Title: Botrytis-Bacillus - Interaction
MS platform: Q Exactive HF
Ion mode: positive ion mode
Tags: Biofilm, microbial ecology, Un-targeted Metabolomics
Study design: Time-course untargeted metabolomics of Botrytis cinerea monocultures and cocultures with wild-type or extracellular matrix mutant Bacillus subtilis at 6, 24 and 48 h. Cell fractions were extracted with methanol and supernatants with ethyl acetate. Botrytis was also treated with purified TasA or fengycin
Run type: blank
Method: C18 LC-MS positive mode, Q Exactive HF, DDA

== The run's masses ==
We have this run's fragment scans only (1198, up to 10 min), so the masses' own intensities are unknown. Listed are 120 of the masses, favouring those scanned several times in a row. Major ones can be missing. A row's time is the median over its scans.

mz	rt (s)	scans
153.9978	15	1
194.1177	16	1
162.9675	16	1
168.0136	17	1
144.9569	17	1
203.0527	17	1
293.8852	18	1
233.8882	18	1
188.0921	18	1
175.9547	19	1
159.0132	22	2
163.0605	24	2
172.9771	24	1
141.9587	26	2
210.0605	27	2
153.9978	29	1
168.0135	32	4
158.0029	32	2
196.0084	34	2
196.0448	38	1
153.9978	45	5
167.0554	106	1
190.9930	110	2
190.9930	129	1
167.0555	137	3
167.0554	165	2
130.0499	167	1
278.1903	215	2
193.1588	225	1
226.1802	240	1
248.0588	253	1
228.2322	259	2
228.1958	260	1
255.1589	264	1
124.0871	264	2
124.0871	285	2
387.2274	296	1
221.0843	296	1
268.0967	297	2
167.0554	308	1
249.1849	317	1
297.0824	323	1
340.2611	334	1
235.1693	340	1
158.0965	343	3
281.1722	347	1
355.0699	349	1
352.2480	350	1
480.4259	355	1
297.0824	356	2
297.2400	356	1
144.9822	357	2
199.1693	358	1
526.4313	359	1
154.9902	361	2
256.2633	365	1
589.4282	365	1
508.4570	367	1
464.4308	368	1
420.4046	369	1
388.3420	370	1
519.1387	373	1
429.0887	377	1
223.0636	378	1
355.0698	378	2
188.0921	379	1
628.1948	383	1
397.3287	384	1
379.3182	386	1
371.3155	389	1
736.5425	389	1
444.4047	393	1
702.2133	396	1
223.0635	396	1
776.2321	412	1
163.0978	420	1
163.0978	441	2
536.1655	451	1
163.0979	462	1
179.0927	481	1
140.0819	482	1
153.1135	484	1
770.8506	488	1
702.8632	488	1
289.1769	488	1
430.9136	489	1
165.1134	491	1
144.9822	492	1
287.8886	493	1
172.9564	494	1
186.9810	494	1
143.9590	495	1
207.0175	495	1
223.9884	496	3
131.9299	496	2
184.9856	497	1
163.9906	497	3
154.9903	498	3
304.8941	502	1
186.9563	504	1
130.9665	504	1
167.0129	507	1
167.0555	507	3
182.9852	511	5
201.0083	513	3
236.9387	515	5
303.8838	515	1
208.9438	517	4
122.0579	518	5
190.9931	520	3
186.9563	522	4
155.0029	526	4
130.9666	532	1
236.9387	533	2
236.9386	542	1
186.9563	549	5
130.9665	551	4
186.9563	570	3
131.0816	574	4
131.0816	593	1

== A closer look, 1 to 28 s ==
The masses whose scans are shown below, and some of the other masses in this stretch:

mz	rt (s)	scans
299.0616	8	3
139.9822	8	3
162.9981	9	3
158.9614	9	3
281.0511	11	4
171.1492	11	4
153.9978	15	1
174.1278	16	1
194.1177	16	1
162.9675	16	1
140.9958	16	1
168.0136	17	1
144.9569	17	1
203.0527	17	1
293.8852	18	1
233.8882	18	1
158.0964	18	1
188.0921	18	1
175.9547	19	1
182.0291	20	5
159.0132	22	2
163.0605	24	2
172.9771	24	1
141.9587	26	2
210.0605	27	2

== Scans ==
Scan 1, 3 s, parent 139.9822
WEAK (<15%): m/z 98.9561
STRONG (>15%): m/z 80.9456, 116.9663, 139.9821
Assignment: Reads as inorganic or metal-containing ion.

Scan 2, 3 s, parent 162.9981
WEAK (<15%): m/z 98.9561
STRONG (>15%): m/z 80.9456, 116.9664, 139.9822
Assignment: Reads as inorganic or metal-containing ion.

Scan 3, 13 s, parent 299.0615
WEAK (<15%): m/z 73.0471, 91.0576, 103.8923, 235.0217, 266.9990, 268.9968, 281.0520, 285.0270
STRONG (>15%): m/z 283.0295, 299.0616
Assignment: Reads as metal adduct ion.

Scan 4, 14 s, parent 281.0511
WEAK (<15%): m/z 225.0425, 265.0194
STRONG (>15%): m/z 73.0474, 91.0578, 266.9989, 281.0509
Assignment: Reads as siloxane background ion.

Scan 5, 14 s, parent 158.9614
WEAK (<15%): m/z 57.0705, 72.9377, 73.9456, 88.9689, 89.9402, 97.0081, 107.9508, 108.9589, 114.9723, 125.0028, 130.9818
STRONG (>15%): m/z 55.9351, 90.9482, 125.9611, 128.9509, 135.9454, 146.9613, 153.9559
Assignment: Reads as salt cluster ion.

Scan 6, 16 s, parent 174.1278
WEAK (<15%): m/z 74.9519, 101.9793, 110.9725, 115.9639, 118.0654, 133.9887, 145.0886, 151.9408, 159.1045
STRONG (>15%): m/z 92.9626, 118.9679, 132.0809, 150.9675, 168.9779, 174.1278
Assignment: Composition C12H16N+; not identified further.

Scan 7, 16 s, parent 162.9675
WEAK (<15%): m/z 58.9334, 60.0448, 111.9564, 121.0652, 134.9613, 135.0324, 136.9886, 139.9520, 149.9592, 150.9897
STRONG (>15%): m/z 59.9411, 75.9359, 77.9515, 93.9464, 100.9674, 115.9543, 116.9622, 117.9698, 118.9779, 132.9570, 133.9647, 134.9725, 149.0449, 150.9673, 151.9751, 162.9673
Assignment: Reads as inorganic or metal-containing ion.

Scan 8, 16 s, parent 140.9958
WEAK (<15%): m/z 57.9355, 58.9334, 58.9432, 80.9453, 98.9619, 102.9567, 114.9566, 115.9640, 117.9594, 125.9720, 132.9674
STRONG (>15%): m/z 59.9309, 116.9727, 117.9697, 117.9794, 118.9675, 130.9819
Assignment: Reads as inorganic or metal-containing ion.

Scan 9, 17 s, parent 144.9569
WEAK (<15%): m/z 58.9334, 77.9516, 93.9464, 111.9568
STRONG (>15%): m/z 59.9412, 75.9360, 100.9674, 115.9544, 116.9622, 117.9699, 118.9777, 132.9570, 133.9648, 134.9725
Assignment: Reads as inorganic or metal-containing ion.

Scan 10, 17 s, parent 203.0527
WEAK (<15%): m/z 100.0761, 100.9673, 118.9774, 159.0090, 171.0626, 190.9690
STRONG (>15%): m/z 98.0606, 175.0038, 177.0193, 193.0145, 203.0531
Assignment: Ion formula probably C6H12NaO6+. This scan alone may not settle the call. Some main peaks are unassigned, so the spectrum may be mixed.

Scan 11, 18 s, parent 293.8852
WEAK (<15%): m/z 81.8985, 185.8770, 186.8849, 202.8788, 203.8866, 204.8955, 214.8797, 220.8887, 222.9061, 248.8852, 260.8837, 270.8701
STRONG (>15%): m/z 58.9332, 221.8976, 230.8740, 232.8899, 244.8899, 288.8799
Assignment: Reads as inorganic or metal-containing ion.

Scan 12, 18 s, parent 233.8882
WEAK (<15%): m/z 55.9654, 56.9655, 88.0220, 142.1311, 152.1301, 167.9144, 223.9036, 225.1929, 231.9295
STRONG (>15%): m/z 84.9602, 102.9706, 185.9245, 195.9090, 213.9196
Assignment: Reads as inorganic or metal-containing ion.

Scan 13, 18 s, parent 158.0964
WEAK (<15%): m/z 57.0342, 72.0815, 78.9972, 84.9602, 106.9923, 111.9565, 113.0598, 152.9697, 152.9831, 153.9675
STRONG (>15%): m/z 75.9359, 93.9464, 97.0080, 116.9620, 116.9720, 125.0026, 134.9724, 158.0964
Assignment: Ion formula probably C11H12N+. May be an in-source fragment. Some main peaks are unassigned, so the spectrum may be mixed.

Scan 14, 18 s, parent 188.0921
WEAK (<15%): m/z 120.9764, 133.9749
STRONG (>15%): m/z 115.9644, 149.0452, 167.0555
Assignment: Reads as siloxane background ion.

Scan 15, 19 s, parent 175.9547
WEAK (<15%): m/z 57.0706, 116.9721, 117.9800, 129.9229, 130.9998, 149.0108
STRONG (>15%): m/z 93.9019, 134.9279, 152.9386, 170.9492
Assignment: Reads as inorganic or metal-containing ion.

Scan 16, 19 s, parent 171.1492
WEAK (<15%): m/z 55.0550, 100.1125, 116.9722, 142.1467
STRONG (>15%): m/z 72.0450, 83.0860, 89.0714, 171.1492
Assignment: Ion C9H19N2O+, likely [M+H]+ of C9H18N2O; structure open.
Ranked candidates for C9H18N2O [M+H]+:
  3-Cyclohexyl-1,1-dimethylurea, CN(C)C(=O)NC1CCCCC1, p=28%
  other, p=72%
Peak formulas, by exact mass:
  55.0550 = C4H7+ (C5H12N2O lost)
  72.0450 = C3H6NO+ (C6H13N lost)
  83.0860 = C6H11+ (C3H8N2O lost)
  89.0714 = C3H9N2O+ (C6H10 lost)
  100.1125 = C6H14N+ (C3H5NO lost)
  171.1492 = C9H19N2O+ precursor

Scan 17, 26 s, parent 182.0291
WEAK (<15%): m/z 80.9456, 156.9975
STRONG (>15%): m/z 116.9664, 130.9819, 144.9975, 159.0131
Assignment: Reads as inorganic or metal-containing ion. This scan alone may not settle the call.

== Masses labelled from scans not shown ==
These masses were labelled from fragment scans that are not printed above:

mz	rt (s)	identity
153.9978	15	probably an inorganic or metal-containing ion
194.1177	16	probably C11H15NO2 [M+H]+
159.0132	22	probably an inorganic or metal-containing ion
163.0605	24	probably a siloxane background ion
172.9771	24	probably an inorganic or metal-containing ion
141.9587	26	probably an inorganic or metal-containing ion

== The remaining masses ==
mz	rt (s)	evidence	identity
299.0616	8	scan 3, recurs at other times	probably a metal adduct ion (perhaps background, or a peak's tail)
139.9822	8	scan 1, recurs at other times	probably an inorganic or metal-containing ion (perhaps background, or a peak's tail)
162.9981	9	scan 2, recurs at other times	probably an inorganic or metal-containing ion (perhaps background, or a peak's tail)
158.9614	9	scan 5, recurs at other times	probably a salt cluster ion (perhaps background, or a peak's tail)
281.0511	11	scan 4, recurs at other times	probably a siloxane background ion (perhaps background, or a peak's tail)
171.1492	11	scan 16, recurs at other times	probably C9H18N2O [M+H]+ (perhaps background, or a peak's tail)
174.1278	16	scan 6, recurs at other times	probably C12H16N+ (perhaps background, or a peak's tail)
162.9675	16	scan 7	probably an inorganic or metal-containing ion
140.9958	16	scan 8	probably an inorganic or metal-containing ion
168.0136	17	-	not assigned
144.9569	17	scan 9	probably an inorganic or metal-containing ion
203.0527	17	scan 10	tentatively C6H12NaO6+ (the spectrum may be mixed)
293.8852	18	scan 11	probably an inorganic or metal-containing ion
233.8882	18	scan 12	probably an inorganic or metal-containing ion
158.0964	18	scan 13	tentatively C11H12N+ (the spectrum may be mixed)
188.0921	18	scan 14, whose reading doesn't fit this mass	not assigned
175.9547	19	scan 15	probably an inorganic or metal-containing ion
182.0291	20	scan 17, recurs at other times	probably an inorganic or metal-containing ion (perhaps background, or a peak's tail)
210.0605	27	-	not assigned